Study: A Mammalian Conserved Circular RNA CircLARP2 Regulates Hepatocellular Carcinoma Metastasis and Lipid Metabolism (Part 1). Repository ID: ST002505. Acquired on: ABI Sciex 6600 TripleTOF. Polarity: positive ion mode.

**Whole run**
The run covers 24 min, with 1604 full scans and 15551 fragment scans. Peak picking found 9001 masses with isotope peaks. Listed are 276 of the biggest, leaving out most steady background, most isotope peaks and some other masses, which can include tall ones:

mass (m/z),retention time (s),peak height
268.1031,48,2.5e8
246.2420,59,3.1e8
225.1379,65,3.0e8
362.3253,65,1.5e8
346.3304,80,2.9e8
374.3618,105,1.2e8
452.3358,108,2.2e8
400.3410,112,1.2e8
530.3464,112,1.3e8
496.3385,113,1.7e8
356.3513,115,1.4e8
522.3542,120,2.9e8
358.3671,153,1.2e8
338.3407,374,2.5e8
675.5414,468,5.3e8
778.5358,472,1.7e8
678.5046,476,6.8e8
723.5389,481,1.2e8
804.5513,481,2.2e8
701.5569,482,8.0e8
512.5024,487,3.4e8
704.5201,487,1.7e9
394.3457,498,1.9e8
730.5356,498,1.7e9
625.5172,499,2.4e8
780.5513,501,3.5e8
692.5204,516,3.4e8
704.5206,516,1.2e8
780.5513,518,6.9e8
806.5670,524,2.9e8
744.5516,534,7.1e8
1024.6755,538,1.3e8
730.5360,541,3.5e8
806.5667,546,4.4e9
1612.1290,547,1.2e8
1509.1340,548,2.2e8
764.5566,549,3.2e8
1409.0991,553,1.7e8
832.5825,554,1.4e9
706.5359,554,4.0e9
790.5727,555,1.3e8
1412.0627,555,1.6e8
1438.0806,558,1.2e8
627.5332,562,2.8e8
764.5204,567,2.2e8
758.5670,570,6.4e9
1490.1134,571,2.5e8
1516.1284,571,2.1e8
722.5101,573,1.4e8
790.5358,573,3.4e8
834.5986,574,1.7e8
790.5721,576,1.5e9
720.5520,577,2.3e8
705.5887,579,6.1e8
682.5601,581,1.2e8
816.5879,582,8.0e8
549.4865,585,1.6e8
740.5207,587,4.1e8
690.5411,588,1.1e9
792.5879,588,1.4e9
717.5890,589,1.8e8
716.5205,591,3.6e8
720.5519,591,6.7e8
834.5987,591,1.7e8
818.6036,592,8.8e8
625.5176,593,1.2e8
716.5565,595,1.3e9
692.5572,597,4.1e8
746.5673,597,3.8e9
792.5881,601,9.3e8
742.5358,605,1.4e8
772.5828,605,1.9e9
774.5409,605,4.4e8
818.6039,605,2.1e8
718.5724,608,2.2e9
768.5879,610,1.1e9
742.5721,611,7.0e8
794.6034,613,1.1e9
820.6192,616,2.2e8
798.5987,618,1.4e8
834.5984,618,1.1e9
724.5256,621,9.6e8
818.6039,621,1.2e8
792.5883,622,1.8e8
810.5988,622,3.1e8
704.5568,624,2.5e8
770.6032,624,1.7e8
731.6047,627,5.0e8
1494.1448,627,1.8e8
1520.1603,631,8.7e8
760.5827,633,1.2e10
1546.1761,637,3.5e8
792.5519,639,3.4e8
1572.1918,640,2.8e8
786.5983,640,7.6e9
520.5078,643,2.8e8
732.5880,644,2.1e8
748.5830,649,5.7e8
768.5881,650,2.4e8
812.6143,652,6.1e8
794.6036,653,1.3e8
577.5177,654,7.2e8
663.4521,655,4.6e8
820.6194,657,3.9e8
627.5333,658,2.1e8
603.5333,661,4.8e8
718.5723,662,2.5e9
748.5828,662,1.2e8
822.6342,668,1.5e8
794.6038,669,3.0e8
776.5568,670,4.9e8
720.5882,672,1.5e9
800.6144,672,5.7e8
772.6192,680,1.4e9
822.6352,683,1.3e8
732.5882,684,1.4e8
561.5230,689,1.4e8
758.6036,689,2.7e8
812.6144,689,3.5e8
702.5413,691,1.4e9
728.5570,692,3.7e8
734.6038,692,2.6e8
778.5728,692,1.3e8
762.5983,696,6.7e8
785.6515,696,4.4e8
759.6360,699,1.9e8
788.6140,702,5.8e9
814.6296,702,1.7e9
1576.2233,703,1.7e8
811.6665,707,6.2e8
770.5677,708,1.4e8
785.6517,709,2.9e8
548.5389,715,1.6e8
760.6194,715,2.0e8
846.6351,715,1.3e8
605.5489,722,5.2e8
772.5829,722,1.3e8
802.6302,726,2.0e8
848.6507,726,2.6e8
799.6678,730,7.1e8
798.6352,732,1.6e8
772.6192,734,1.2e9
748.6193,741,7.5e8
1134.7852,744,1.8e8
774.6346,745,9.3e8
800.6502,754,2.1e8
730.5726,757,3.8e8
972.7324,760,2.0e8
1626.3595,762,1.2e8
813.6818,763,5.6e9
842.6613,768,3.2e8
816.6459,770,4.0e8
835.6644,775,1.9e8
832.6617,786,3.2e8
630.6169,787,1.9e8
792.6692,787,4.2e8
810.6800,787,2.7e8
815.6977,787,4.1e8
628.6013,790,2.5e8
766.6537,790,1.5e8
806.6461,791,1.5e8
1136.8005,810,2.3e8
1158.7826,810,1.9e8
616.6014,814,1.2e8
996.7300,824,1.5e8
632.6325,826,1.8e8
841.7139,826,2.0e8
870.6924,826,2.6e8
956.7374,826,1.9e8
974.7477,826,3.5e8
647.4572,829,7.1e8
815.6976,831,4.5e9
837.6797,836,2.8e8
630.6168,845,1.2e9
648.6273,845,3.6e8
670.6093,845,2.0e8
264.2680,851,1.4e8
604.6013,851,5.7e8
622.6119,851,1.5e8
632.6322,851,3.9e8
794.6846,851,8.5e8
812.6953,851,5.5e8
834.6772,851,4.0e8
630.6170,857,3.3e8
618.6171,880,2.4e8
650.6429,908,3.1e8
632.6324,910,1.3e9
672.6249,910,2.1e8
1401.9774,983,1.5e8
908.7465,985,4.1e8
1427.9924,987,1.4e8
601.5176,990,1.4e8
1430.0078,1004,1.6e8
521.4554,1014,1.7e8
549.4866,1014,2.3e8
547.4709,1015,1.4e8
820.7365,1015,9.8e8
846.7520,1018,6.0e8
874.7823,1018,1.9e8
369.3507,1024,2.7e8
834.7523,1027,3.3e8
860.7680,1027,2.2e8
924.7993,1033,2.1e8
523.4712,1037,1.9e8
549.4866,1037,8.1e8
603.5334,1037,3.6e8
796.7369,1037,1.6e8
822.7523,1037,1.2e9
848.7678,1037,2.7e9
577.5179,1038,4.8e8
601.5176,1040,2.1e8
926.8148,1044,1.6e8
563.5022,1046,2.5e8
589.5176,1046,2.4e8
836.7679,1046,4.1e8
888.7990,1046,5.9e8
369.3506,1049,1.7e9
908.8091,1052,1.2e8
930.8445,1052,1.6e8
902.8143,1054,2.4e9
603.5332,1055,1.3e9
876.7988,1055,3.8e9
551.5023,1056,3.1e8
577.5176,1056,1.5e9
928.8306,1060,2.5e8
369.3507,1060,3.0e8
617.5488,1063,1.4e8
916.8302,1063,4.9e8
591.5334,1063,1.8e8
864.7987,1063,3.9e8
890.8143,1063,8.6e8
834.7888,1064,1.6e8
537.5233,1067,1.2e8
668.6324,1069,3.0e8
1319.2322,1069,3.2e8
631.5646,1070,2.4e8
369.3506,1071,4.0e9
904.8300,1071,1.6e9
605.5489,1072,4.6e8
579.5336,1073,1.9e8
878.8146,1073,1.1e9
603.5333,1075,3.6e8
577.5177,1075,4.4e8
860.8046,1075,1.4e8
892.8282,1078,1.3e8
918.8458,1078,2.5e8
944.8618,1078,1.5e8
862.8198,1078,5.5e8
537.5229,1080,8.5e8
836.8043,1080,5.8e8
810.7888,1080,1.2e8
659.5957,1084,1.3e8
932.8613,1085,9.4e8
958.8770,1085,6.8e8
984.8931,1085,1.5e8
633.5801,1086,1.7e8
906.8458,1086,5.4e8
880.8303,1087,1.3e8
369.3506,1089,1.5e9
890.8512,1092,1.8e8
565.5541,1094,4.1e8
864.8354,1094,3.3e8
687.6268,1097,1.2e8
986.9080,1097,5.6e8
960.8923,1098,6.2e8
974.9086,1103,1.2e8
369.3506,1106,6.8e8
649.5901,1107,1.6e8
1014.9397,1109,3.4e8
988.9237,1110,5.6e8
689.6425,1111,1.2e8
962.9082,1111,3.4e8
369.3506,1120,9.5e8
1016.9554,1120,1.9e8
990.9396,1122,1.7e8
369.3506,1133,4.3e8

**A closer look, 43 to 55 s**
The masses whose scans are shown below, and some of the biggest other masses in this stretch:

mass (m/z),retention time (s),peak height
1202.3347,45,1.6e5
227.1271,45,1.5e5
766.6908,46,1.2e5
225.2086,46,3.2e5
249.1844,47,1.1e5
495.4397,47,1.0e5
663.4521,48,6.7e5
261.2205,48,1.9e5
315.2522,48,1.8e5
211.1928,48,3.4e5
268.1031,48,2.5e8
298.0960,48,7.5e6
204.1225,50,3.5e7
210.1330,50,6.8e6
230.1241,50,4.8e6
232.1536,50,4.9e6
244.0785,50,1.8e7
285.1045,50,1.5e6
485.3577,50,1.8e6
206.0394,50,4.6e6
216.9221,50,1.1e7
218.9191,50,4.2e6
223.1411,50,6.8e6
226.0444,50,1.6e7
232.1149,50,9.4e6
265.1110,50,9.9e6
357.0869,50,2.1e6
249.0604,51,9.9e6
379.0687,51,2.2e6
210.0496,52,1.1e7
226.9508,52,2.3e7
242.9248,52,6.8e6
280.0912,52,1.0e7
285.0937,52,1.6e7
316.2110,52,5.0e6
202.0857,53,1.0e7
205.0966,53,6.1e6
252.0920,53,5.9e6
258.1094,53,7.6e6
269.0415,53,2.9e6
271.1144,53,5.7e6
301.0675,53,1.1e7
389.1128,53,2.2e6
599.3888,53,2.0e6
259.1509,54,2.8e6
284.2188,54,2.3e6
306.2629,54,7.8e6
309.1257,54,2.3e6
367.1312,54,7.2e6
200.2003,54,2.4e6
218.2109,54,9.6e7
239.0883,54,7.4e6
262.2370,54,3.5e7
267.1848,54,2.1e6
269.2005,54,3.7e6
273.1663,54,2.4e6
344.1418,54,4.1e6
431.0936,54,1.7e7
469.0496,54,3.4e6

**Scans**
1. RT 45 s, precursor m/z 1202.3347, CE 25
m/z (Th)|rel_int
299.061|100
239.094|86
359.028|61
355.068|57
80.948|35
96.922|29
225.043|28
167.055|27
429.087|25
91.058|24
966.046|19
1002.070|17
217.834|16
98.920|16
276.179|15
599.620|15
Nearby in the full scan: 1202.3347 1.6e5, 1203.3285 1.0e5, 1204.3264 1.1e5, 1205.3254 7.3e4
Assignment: Likely siloxane background ion. Estimated probability 0.95.

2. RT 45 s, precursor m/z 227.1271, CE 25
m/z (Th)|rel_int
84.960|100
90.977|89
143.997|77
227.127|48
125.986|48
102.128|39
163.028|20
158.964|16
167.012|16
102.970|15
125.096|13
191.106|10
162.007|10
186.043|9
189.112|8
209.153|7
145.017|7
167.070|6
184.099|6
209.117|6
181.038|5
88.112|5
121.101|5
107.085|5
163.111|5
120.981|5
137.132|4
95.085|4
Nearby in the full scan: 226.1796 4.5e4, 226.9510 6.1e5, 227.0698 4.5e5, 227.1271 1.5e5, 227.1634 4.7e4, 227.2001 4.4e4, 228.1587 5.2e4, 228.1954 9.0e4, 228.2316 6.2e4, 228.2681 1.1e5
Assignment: Best ion formula, uncertain: C12H19O4+. This ion alone may not settle the call. Much of the strong signal is not assigned to this ion. The spectrum may be mixed.

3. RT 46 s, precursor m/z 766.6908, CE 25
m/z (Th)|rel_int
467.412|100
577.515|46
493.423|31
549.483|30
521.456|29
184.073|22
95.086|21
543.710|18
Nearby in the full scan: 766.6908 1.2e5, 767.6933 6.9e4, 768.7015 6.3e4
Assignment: Composition C47H92NO6+; not identified further.

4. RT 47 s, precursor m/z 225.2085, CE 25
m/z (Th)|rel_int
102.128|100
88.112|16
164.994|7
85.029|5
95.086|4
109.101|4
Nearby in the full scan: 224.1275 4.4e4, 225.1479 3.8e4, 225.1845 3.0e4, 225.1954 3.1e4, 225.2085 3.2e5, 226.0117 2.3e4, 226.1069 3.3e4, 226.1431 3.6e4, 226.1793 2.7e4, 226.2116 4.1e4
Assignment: By mass alone: 102.128 C6H16N+, 88.112 C5H14N+. Formula: undetermined. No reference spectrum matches.

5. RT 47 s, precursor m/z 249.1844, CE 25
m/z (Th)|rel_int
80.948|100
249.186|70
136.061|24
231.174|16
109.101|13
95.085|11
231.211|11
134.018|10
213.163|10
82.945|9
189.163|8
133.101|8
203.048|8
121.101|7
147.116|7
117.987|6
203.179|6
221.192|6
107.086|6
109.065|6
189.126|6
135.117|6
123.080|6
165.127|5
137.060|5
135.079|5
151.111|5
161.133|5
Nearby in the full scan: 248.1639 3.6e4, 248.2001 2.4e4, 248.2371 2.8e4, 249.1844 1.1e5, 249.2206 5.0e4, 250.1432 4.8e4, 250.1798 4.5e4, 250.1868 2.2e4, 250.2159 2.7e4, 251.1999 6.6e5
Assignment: Composition C16H25O2+; not identified further.

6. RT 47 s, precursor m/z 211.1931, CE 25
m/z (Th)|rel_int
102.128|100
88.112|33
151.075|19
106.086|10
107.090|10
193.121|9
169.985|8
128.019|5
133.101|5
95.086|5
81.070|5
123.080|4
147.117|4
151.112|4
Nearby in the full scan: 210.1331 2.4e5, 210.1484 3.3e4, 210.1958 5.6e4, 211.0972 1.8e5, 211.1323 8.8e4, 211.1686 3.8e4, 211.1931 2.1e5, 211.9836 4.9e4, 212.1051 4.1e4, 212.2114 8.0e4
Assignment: By mass alone: 102.128 C6H16N+, 88.112 C5H14N+. Formula: undetermined. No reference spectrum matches. The spectrum may be mixed.

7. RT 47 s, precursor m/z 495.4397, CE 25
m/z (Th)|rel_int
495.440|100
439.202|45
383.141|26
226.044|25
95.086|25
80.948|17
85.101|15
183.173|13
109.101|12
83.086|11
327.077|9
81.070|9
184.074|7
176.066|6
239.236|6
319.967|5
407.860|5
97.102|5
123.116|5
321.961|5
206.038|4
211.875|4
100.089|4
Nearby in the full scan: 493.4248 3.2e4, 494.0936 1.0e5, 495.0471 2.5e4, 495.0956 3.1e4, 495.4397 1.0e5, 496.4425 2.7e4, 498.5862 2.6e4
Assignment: Best ion formula, uncertain: C31H59O4+. This spectrum alone may not be enough to confirm it.

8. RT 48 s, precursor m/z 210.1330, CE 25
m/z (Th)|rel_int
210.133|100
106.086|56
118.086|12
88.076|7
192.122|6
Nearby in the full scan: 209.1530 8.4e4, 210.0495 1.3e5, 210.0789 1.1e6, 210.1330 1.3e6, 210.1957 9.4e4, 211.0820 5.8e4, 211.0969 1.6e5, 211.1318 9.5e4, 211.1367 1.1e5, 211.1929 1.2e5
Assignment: Tentatively bis-tris, OCCN(CCO)C(CO)(CO)CO (C8H19NO5, [M+H]+). Estimated probability 0.66. The spectrum may be mixed.
Peaks: 88.076 C4H10NO+ loss of C4H10O4; 106.086 C4H12NO2+ loss of C4H8O3; 118.086 C5H12NO2+ loss of C3H8O3; 192.122 C8H18NO4+ loss of H2O; 210.133 precursor
Candidates for C8H19NO5 [M+H]+, with the chance of each: bis-tris, OCCN(CCO)C(CO)(CO)CO: 66%; none of these: 34%

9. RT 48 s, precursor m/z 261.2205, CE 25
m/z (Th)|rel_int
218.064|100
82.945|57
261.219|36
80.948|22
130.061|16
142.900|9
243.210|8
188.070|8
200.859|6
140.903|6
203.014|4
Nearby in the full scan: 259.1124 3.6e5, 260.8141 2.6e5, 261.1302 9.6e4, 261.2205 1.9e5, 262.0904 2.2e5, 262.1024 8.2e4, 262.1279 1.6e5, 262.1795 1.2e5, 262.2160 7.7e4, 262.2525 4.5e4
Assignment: Composition C18H29O+; not identified further. A better scan would help confirm this. The spectrum may be mixed.

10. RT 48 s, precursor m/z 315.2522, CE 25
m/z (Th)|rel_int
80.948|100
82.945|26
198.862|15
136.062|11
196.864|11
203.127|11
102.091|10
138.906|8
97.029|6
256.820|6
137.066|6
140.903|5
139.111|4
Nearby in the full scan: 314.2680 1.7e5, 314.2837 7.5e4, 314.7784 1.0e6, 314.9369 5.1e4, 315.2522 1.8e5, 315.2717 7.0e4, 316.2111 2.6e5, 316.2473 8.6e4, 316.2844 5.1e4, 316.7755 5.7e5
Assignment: Composition C18H35O4+; not identified further. A better scan would help confirm this. Much of the strong signal is not assigned to this ion. The spectrum may be mixed.

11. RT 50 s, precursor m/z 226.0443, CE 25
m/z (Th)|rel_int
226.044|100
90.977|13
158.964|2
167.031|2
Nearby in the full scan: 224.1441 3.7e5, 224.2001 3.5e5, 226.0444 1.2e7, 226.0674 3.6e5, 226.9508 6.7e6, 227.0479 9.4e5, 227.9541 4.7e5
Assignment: Likely inorganic or metal-containing ion. A better scan would help confirm this. Estimated probability 0.78.

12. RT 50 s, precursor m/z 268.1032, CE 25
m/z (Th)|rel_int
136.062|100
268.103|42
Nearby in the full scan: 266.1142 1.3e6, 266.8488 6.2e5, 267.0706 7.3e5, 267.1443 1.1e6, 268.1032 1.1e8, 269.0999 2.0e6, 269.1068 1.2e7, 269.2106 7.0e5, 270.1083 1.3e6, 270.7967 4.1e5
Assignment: Adenosine, Nc1ncnc2c1ncn2C1OC(CO)C(O)C1O; C10H13N5O4, [M+H]+. No standard was run. Estimated probability 0.90. Class: Purine nucleosides.
Peaks: 136.062 C5H6N5+ protonated adenine; 268.103 precursor
Candidates for C10H13N5O4 [M+H]+, with the chance of each: Adenosine, Nc1ncnc2c1ncn2C1OC(CO)C(O)C1O: 90%; none of these: 10%

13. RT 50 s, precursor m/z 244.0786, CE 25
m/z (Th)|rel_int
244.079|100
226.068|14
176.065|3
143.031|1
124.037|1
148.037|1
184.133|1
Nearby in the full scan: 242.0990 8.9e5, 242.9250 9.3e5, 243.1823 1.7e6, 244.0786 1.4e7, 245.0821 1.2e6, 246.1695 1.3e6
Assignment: Likely formula C8H15NO6 ([M+Na]+, ion C8H15NNaO6+). Estimated probability 0.99. Class: Organooxygen compounds.
Peaks: 124.037 C4H7NNaO2+ loss of C4H8O4; 143.031 C4H8NaO4+ loss of C4H7NO2; 226.068 C8H13NNaO5+ loss of H2O; 244.079 precursor

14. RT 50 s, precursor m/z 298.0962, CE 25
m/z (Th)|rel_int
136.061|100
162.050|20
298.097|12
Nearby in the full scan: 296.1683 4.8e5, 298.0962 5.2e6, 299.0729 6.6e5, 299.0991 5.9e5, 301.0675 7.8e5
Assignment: 5'-methylthioadenosine, CSCC1OC(n2cnc3c(N)ncnc32)C(O)C1O; C11H15N5O3S, [M+H]+. No standard was run. Estimated probability 0.93. Class: 5'-deoxyribonucleosides.
Peaks: 136.061 C5H6N5+ protonated adenine; 298.097 precursor
Candidates for C11H15N5O3S [M+H]+, with the chance of each: 5'-methylthioadenosine, CSCC1OC(n2cnc3c(N)ncnc32)C(O)C1O: 93%; none of these: 7%

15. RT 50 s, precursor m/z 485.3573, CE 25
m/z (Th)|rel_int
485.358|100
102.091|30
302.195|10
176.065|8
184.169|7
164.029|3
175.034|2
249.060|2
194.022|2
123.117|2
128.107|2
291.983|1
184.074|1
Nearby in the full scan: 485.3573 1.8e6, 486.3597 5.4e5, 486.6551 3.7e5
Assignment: [M+H]+ of C26H48N2O6; a weak lead is CC1(C)CC(OC(=O)CCC(=O)OC2CC(C)(C)N(CCO)C(C)(C)C2)CC(C)(C)N1CCO or something close to it. Estimated probability 0.51.
Peaks: 102.091 C5H12NO+; 123.117 C9H15+; 128.107 C7H14NO+; 184.169 C11H22NO+; 485.358 precursor
Candidates for C26H48N2O6 [M+H]+, with the chance of each: CC1(C)CC(OC(=O)CCC(=O)OC2CC(C)(C)N(CCO)C(C)(C)C2)CC(C)(C)N1CCO: 36%; CCON1C(C)(C)CC(OC(=O)CCC(=O)OC2CC(C)(C)N(OCC)C(C)(C)C2)CC1(C)C: 7%; CC1(C)CC(C(CC(=O)O)(C(=O)O)C2CC(C)(C)N(CCO)C(C)(C)C2)CC(C)(C)N1CCO: 4%; CC(O)N1C(C)(C)CC(OC(=O)CCC(=O)OC2CC(C)(C)N(C(C)O)C(C)(C)C2)CC1(C)C: 3%; none of these: 50%

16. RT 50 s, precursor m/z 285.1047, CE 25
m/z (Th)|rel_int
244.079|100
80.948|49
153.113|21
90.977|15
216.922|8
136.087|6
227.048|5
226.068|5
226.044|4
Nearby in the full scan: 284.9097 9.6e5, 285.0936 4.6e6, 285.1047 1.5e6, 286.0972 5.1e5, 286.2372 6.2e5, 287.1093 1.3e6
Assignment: Composition C10H18N2NaO6+; not identified further. This ion alone may not settle the call. Estimated probability 0.92.
Peaks: 226.068 C8H13NNaO5+ loss of C2H5NO; 244.079 C8H15NNaO6+ loss of C2H3N

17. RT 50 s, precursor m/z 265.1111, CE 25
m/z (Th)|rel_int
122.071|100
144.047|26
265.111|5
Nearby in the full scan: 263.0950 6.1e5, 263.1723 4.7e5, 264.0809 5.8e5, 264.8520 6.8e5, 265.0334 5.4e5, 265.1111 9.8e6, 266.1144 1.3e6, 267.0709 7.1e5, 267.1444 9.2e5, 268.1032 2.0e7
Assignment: Composition C12H17N4OS+; not identified further. Estimated probability 1.00. Class: Diazines.
Peaks: 122.071 C6H8N3+ loss of C6H9NOS; 144.047 C6H10NOS+ loss of C6H7N3; 265.111 precursor

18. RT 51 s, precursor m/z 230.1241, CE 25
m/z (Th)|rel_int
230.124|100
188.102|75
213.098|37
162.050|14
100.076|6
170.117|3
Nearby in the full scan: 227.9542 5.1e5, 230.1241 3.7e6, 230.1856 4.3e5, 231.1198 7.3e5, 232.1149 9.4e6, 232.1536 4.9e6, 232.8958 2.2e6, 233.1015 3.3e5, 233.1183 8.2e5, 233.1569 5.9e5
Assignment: Composition C8H16N5O3+; not identified further. A better scan would help confirm this. Estimated probability 0.93.
Peaks: 100.076 C5H10NO+ loss of C3H6N4O2; 188.102 C7H14N3O3+ loss of CH2N2; 213.098 C8H13N4O3+ loss of NH3; 230.124 precursor

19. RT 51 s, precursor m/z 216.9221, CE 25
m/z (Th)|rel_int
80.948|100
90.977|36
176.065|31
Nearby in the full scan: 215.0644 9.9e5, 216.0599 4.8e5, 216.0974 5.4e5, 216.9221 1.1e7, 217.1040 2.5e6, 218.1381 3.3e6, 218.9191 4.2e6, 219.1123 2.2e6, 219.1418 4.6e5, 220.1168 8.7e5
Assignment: Probably not a sample metabolite as such: salt cluster ion, C2H2O4ClNa4+. Estimated probability 0.97.

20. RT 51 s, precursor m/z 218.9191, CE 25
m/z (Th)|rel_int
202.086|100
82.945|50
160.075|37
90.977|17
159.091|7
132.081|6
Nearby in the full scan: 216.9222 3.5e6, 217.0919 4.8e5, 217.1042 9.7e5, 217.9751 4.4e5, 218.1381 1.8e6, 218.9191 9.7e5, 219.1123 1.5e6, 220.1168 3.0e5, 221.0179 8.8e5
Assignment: Formula: undetermined. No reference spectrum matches. The spectrum may be mixed.

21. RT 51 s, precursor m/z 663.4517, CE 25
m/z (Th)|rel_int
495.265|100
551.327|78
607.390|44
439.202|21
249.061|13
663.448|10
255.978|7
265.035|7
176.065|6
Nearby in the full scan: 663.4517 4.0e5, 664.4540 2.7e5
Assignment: C42H63O4P, seen as [M+H]+. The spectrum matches Tris(2,4-di-tert-butylphenyl)phosphate, CC(C)(C)c1ccc(OP(=O)(Oc2ccc(C(C)(C)C)cc2C(C)(C)C)Oc2ccc(C(C)(C)C)cc2C(C)(C)C)c(C(C)(C)C)c1 (MSI level 2).
Peaks: 439.202 C26H32O4P+; 495.265 C30H40O4P+ loss of C12H24; 551.327 C34H48O4P+ loss of C8H16; 607.390 C38H56O4P+ loss of C4H8; 663.448 precursor

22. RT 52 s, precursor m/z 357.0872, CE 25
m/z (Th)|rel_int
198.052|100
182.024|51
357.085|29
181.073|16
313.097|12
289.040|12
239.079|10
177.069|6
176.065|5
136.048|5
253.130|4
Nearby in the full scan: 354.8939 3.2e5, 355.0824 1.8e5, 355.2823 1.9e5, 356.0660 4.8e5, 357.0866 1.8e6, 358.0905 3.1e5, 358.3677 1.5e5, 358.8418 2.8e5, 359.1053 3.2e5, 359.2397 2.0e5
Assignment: Penicillin G, CC1(C)SC2C(NC(=O)Cc3ccccc3)C(=O)N2C1C(=O)O or a close isomer (C16H18N2O4S, [M+Na]+). Estimated probability 0.92.
Peaks: 181.073 C10H10N2Na+ loss of C6H8O4S; 198.052 C10H9NNaO2+ loss of C6H9NO2S; 239.079 C12H12N2NaO2+ loss of C4H6O2S; 253.130 C14H18N2NaO+ loss of C2O3S; 313.097 C15H18N2NaO2S+ loss of CO2; 357.085 precursor
Candidates for C16H18N2O4S [M+Na]+, with the chance of each: Penicillin G, CC1(C)SC2C(NC(=O)Cc3ccccc3)C(=O)N2C1C(=O)O: 45%; benzylpenillic acid, CC1(C)SC2C(C(=O)O)N=C(Cc3ccccc3)N2C1C(=O)O: 4%; COC1(N=Cc2ccccc2)C(=O)N2C(C(=O)O)C(C)(C)SC21: 3%; none of these: 48%

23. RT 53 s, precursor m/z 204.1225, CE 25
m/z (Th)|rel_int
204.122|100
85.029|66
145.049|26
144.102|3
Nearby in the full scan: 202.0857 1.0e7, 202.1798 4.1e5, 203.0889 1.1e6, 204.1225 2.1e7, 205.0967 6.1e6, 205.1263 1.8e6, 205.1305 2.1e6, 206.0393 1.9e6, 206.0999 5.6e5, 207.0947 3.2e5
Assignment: Composition C9H18NO4+; not identified further. Estimated probability 1.00.
Peaks: 85.029 C4H5O2+ loss of C5H13NO2; 144.102 C7H14NO2+ loss of C2H4O2; 145.049 C6H9O4+ loss of C3H9N; 204.122 precursor

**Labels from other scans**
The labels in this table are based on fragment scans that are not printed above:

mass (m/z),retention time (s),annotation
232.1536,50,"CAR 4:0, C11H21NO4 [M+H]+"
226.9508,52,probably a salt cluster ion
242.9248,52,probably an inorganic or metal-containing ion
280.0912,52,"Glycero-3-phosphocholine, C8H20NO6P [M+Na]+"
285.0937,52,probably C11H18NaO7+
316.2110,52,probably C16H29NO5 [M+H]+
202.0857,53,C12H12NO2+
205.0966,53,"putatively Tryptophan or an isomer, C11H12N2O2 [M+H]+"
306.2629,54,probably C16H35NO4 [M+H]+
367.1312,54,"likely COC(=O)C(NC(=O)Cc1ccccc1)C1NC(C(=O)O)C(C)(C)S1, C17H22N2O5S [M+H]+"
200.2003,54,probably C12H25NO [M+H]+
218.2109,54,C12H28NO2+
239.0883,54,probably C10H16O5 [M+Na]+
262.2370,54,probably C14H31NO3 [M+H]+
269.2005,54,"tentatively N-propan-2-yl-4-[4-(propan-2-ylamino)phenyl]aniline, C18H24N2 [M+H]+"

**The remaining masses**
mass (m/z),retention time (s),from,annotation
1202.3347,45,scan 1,probably a siloxane background ion
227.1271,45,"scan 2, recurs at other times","tentatively C12H19O4+ (the spectrum may be mixed) (perhaps background, or a peak's tail)"
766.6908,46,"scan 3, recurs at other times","probably C47H92NO6+ (perhaps background, or a peak's tail)"
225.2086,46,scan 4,unassigned
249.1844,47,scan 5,probably C16H25O2+
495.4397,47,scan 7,tentatively C31H59O4+
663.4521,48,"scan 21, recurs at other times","putatively Tris(2,4-di-tert-butylphenyl)phosphate, C42H63O4P [M+H]+, usually a lab contaminant (perhaps background, or a peak's tail)"
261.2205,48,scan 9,probably C18H29O+ (the spectrum may be mixed)
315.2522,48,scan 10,probably C18H35O4+ (the spectrum may be mixed)
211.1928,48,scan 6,unassigned
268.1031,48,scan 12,"Adenosine, C10H13N5O4 [M+H]+"
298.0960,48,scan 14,"5'-methylthioadenosine, C11H15N5O3S [M+H]+"
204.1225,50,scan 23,C9H18NO4+
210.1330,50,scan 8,"tentatively bis-tris, C8H19NO5 [M+H]+ (the spectrum may be mixed), usually a lab contaminant"
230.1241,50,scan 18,probably C8H16N5O3+
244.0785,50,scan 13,probably C8H15NO6 [M+Na]+
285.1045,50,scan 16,probably C10H18N2NaO6+
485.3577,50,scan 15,"tentatively CC1(C)CC(OC(=O)CCC(=O)OC2CC(C)(C)N(CCO)C(C)(C)C2)CC(C)(C)N1CCO or an isomer, C26H48N2O6 [M+H]+, usually a lab contaminant"
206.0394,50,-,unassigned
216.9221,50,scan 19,probably a salt cluster ion
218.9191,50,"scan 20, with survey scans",probably an isotope peak of 216.9221
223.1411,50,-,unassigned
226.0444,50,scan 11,probably an inorganic or metal-containing ion
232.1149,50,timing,"probably [M+Na]+ of the molecule that gives 210.1330 (tentatively bis-tris), usually a lab contaminant"
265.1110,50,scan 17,C12H17N4OS+
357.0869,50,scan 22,"Penicillin G or an isomer, C16H18N2O4S [M+Na]+"
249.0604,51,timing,probably [M+2Na-H]+ of the molecule that gives 205.0966 (putatively Tryptophan or an isomer)
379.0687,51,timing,probably [M+2Na-H]+ of the molecule that gives 357.0869 (Penicillin G or an isomer)
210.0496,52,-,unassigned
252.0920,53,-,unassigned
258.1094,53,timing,probably [M+H]+ of the molecule that gives 280.0912 (Glycero-3-phosphocholine)
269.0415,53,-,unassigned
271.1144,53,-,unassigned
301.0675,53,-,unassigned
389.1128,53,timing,probably [M+Na]+ of the molecule that gives 367.1312 (C17H22N2O5S)
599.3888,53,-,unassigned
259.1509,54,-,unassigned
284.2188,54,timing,probably [M+Na]+ of the molecule that gives 262.2370 (C14H31NO3)
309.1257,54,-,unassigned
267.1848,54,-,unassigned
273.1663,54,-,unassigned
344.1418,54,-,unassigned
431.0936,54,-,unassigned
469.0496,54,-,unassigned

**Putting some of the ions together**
- At 50 s, 2 masses probably come from one molecule, tentatively bis-tris (C8H19NO5), usually a lab contaminant: 210.1330 [M+H]+ and 232.1149 [M+Na]+.
- At 50 s, 2 masses probably come from one molecule, Penicillin G or an isomer (C16H18N2O4S): 357.0869 [M+Na]+ and 379.0687 [M+2Na-H]+.
- At 52 s, 2 masses probably come from one molecule, Glycero-3-phosphocholine (C8H20NO6P): 280.0912 [M+Na]+ and 258.1094 [M+H]+.
- At 53 s, 2 masses probably come from one molecule, putatively Tryptophan or an isomer (C11H12N2O2): 205.0966 [M+H]+ and 249.0604 [M+2Na-H]+.
- At 54 s, 2 masses probably come from one molecule, likely COC(=O)C(NC(=O)Cc1ccccc1)C1NC(C(=O)O)C(C)(C)S1 (C17H22N2O5S): 367.1312 [M+H]+ and 389.1128 [M+Na]+.
- At 54 s, 2 masses probably come from one molecule, C14H31NO3: 262.2370 [M+H]+ and 284.2188 [M+Na]+.